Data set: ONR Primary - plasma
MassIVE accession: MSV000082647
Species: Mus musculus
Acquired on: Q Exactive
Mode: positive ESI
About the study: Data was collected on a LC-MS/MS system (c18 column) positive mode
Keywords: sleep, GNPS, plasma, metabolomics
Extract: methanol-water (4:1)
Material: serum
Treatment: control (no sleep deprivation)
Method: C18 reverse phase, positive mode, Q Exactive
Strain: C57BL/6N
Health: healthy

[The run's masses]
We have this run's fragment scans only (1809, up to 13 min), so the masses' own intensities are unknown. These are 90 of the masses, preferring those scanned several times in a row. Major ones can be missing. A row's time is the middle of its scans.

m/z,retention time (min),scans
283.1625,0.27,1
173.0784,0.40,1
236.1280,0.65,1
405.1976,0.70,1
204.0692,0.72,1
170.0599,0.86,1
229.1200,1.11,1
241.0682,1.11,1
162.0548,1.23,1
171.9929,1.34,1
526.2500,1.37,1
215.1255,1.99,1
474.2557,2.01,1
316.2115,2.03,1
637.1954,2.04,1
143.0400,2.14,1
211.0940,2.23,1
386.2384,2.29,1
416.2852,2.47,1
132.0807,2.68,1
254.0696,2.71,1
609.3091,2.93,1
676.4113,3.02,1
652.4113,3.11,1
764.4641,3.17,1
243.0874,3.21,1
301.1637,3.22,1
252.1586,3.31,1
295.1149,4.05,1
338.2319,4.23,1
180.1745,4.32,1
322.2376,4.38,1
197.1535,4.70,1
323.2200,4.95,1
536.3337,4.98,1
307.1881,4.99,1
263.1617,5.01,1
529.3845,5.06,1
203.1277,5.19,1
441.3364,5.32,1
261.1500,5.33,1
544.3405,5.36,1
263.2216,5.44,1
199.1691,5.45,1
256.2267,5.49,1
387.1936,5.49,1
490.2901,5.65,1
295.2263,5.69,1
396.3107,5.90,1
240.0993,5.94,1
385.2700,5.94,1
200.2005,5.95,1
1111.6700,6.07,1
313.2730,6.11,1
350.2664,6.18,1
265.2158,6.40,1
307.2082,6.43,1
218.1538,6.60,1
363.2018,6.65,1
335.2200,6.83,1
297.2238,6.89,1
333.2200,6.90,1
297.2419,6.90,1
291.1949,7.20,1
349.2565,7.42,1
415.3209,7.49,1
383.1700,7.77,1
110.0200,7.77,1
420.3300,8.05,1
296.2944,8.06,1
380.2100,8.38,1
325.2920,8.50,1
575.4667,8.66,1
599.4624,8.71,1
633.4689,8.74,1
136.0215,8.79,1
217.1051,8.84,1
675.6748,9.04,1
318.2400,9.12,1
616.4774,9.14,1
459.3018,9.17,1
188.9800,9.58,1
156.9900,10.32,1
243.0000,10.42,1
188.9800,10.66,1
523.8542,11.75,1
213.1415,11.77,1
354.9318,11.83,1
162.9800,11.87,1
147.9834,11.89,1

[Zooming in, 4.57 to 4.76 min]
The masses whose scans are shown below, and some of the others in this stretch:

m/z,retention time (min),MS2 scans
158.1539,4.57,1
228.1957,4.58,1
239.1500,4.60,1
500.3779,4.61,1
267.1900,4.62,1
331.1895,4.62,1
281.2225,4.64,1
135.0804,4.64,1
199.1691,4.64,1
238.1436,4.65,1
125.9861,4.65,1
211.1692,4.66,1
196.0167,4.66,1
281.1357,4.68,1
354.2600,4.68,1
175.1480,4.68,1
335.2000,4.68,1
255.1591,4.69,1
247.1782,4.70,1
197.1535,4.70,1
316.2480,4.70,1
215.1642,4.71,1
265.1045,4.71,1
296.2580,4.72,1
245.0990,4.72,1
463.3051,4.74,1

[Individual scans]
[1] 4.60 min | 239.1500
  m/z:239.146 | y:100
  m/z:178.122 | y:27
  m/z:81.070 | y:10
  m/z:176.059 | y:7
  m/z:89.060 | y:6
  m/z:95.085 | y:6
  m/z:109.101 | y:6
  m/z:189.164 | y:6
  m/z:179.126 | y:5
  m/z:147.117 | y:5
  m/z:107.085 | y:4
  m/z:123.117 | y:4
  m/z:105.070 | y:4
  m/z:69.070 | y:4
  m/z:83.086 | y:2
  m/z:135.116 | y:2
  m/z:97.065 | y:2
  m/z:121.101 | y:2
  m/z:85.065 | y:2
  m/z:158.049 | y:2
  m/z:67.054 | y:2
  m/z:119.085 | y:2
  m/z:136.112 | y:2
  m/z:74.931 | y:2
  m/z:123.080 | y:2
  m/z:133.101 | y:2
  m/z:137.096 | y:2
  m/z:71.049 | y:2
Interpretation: Ranked ion formulas (unconfirmed): C11H19N4O2+ 0.24. Low-mass fragments fit 147.117 C11H15+, 136.112 C9H14N+, 135.116 C10H15+, 133.101 C10H13+, 123.117 C9H15+, 121.101 C9H13+, 119.085 C9H11+, 109.101 C8H13+, 107.085 C8H11+, 105.070 C8H9+, 95.085 C7H11+, 89.060 C4H9O2+, 81.070 C6H9+.

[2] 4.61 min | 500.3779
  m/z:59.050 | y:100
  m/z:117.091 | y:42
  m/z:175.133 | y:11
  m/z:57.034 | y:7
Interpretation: Likely PPG (8), CC(O)COC(C)COC(C)COC(C)COC(C)COC(C)COC(C)COC(C)CO (C24H50O9, [M+NH4]+). (p = 0.72).
Annotated peaks: 175.133 C9H19O3+; 117.091 C6H13O2+; 59.050 C3H7O+; 57.034 C3H5O+
Structure candidates for C24H50O9 [M+NH4]+, most likely first: PPG (8), CC(O)COC(C)COC(C)COC(C)COC(C)COC(C)COC(C)COC(C)CO (0.72); CC(O)COC(C)COC(C)COC(C)COCC(C)OCC(C)OCC(C)OCC(C)O (0.06); none of these (0.22)

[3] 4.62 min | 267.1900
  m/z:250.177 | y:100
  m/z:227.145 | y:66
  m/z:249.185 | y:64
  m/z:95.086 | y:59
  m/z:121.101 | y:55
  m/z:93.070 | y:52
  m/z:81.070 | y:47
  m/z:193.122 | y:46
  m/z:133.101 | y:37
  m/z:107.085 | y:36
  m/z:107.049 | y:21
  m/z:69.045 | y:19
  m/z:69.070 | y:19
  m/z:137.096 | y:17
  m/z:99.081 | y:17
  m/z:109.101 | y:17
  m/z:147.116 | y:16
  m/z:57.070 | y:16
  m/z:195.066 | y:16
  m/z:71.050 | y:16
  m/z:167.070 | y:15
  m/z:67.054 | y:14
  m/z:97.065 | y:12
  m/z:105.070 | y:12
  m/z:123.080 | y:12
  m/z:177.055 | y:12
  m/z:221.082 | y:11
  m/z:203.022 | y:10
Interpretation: Low-mass fragments fit 147.116 C11H15+, 133.101 C10H13+, 121.101 C9H13+, 109.101 C8H13+, 107.085 C8H11+, 105.070 C8H9+, 95.086 C7H11+, 93.070 C7H9+, 81.070 C6H9+, 69.070 C5H9+, 69.045 C3H5N2+, 67.054 C5H7+, 57.070 C4H9+.

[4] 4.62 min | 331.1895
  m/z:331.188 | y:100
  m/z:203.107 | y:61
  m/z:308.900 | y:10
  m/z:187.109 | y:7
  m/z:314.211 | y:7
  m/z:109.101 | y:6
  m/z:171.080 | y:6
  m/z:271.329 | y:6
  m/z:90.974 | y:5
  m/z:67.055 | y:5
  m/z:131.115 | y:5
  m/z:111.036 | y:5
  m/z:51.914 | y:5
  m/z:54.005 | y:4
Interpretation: Ranked ion formulas (unconfirmed): C20H27O4+ 0.59. If right, neutral C20H26O4, [M+H]+. Under C20H27O4+: assigned product ions: 203.107 C13H15O2+, 171.080 C12H11O+, 109.101 C8H13+, 67.055 C5H7+.

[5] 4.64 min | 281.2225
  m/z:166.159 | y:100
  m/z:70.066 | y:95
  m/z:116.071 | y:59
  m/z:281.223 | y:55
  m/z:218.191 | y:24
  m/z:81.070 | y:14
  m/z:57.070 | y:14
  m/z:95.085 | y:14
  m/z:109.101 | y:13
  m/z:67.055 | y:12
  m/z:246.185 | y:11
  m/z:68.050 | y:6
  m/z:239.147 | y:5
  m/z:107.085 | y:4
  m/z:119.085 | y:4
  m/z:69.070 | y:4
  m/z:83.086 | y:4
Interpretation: Ion formula probably C16H29N2O2+. (p = 0.68). Likely class: Carboxylic acids and derivatives.
Annotated peaks: 281.223 C16H29N2O2+ precursor; 246.185 C16H24NO+; 218.191 C15H24N+; 166.159 C11H20N+; 119.085 C9H11+; 116.071 C5H10NO2+; 109.101 C8H13+; 107.085 C8H11+; 95.085 C7H11+; 83.086 C6H11+; 81.070 C6H9+; 70.066 C4H8N+; 69.070 C5H9+; 68.050 C4H6N+; 67.055 C5H7+; 57.070 C4H9+

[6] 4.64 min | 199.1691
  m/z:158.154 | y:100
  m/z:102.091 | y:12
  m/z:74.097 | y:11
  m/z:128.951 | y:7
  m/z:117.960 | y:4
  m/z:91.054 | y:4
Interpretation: C12H23O2+; most likely C12H22O2 as [M+H]+. No structure assigned. Some main peaks are unassigned, so the spectrum may be mixed.

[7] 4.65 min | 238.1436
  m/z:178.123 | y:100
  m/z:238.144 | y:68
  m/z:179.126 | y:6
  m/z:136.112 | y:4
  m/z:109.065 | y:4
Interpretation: C13H20NO3+; most likely C13H19NO3 as [M+H]+. No structure assigned. (p = 0.86).
Annotated peaks: 238.144 C13H20NO3+ precursor; 178.123 C11H16NO+; 136.112 C9H14N+; 109.065 C7H9O+

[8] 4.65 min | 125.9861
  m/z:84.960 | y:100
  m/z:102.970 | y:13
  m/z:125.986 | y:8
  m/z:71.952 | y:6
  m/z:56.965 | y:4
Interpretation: Probably not a sample metabolite as such: calcium adduct ion, CaC3H4NO2+. (p = 0.65)

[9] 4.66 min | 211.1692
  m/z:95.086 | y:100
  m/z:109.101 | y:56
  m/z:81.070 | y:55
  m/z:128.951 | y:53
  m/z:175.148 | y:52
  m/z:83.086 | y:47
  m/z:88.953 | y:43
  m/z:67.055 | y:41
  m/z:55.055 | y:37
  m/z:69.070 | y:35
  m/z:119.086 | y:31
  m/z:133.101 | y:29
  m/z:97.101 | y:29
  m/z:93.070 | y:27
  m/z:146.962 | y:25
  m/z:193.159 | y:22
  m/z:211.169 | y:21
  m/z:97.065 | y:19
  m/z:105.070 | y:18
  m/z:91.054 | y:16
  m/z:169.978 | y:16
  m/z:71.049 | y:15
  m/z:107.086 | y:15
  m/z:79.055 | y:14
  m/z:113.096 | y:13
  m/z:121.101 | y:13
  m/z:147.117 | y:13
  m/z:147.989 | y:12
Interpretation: Probably FA 13:1;O, C13H24O3, as [M+H-H2O]+. (p = 0.72).
Annotated peaks: 211.169 C13H23O2+ precursor; 193.159 C13H21O+; 175.148 C13H19+; 147.117 C11H15+; 133.101 C10H13+; 121.101 C9H13+; 113.096 C7H13O+; 109.101 C8H13+; 107.086 C8H11+; 105.070 C8H9+; 97.101 C7H13+; 97.065 C6H9O+; 95.086 C7H11+; 93.070 C7H9+; 91.054 C7H7+; 83.086 C6H11+; 81.070 C6H9+; 79.055 C6H7+; 71.049 C4H7O+; 69.070 C5H9+; 67.055 C5H7+; 55.055 C4H7+

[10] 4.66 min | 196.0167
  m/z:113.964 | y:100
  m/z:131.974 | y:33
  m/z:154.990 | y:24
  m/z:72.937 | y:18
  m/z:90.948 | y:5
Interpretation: Reads as inorganic or metal-containing ion. (p = 0.80)

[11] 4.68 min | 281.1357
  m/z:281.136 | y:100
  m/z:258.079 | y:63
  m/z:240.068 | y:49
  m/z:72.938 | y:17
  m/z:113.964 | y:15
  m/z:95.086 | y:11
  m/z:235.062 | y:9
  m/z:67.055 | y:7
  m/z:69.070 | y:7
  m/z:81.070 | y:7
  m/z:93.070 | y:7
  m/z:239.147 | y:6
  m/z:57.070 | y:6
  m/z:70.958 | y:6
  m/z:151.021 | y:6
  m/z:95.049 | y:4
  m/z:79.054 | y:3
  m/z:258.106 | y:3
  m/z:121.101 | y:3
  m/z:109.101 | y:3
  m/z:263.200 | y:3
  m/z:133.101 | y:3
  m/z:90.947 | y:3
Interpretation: Ion formula probably C13H22NaO5+.

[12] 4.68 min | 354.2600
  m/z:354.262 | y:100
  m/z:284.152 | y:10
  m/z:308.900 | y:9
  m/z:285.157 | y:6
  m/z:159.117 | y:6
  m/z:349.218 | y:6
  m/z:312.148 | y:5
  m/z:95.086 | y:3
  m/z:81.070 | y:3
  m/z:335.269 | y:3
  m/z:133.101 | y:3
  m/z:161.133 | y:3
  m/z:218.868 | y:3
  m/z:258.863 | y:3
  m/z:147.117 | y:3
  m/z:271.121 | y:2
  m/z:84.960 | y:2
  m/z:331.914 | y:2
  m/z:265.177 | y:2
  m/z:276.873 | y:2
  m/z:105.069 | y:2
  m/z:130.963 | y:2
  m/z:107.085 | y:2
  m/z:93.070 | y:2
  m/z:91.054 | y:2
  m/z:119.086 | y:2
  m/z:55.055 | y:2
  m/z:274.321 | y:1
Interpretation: Low-mass fragments fit 147.117 C11H15+, 133.101 C10H13+, 119.086 C9H11+, 107.085 C8H11+, 105.069 C8H9+, 95.086 C7H11+, 93.070 C7H9+, 91.054 C7H7+, 81.070 C6H9+, 55.055 C4H7+.

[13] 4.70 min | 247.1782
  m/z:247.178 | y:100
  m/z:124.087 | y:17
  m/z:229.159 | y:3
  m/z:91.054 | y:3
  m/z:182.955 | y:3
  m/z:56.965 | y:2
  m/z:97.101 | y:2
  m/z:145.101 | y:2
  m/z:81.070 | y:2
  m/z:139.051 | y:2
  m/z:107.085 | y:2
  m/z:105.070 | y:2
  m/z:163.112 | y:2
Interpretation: Ion formula probably C13H24N2NaO+. Another ion of the same compound would help confirm this.

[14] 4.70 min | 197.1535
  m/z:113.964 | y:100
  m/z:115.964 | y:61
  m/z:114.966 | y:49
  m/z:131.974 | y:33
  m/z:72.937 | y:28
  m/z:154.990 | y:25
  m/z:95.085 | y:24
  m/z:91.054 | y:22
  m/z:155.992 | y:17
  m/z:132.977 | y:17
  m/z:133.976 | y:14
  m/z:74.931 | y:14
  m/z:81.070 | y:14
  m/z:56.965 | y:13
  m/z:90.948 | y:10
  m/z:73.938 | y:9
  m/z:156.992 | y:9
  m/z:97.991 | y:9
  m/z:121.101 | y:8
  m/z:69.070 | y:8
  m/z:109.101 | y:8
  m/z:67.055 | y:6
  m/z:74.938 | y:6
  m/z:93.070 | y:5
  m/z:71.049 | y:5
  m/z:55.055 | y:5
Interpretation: Ion formula probably C12H21O2+. Some main peaks are unassigned, so the spectrum may be mixed.

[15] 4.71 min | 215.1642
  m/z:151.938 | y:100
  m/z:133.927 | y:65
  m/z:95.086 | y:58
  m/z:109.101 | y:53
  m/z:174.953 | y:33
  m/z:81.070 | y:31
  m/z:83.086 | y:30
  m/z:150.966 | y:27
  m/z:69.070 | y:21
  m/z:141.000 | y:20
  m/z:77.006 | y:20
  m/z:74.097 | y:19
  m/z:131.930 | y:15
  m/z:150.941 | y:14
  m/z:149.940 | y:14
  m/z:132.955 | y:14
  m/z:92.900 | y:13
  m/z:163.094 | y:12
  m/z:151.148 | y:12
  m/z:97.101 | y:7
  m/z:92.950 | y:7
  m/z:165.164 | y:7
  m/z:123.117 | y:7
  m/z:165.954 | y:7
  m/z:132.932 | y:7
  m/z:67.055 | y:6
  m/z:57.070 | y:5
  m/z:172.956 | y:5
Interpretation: C12H23O3+; most likely C12H22O3 as [M+H]+. No structure assigned.

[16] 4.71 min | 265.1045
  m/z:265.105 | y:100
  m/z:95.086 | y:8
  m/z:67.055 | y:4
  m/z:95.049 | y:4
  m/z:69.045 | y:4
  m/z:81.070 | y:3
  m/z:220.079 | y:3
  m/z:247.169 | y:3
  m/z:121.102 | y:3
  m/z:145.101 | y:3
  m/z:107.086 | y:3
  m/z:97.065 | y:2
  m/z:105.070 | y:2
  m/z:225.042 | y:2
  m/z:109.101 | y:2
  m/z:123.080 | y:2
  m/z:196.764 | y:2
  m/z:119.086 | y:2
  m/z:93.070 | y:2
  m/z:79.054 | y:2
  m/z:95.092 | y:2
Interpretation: Ion formula probably C12H18NaO5+. This scan alone may not settle the call. (p = 0.74).
Annotated peaks: 265.105 C12H18NaO5+ precursor; 145.101 C11H13+; 123.080 C8H11O+; 121.102 C9H13+; 119.086 C9H11+; 109.101 C8H13+; 107.086 C8H11+; 105.070 C8H9+; 97.065 C6H9O+; 95.086 C7H11+; 95.049 C6H7O+; 93.070 C7H9+; 81.070 C6H9+; 79.054 C6H7+; 67.055 C5H7+

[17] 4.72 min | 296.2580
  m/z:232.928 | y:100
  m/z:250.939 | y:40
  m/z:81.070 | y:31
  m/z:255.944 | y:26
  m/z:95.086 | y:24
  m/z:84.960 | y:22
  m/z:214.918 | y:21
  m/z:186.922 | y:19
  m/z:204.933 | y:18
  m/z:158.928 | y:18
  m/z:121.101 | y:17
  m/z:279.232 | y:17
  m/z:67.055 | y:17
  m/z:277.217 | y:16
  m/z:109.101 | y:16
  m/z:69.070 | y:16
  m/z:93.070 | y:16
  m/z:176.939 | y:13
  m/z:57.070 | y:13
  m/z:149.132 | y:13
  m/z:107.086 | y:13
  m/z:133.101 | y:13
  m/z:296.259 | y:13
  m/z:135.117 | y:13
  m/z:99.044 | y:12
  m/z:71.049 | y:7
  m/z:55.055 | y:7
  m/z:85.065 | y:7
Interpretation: Ion formula probably C18H34NO2+. This scan alone may not settle the call. Some main peaks are unassigned, so the spectrum may be mixed.

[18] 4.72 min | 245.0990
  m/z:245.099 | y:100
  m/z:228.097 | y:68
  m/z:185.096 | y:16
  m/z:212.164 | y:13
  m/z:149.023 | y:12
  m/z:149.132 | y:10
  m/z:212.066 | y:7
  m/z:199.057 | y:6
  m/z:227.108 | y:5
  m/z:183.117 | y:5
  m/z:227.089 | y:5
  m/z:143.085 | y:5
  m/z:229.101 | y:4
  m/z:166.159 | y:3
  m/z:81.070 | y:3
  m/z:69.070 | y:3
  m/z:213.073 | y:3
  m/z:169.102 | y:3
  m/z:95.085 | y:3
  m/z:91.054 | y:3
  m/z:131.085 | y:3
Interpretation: Ranked ion formulas (unconfirmed): C15H17OS+ 0.86. Under C15H17OS+: fragments: 227.089 C15H15S+, 213.073 C14H13S+, 199.057 C13H11S+, 185.096 C13H13O+, 183.117 C14H15+, 169.102 C13H13+, 143.085 C11H11+, 131.085 C10H11+, 95.085 C7H11+, 91.054 C7H7+, 81.070 C6H9+, 69.070 C5H9+.

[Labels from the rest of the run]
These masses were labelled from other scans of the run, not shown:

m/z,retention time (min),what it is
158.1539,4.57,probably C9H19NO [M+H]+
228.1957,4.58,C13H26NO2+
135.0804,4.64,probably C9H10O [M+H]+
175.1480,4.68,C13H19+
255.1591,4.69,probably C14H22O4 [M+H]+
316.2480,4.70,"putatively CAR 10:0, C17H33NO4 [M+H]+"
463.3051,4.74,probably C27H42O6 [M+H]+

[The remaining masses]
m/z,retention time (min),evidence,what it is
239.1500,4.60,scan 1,not assigned
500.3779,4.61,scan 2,"likely PPG (8), C24H50O9 [M+NH4]+, usually a lab contaminant"
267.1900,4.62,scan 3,not assigned
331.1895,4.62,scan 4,not assigned
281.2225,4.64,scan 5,tentatively C16H29N2O2+
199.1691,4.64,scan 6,probably C12H22O2 [M+H]+ (the spectrum may be mixed)
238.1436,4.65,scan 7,probably C13H19NO3 [M+H]+
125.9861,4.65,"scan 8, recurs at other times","probably a calcium adduct ion (perhaps background, or a peak's tail)"
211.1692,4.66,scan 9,"likely FA 13:1;O, C13H24O3 [M+H-H2O]+"
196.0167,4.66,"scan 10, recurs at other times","probably an inorganic or metal-containing ion (perhaps background, or a peak's tail)"
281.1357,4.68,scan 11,tentatively C13H22NaO5+
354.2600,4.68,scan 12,not assigned
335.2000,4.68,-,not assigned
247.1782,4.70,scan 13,tentatively C13H24N2NaO+
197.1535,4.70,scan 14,tentatively C12H21O2+ (the spectrum may be mixed)
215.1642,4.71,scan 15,probably C12H22O3 [M+H]+
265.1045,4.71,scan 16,tentatively C12H18NaO5+
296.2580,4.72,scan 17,tentatively C18H34NO2+ (the spectrum may be mixed)
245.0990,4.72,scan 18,not assigned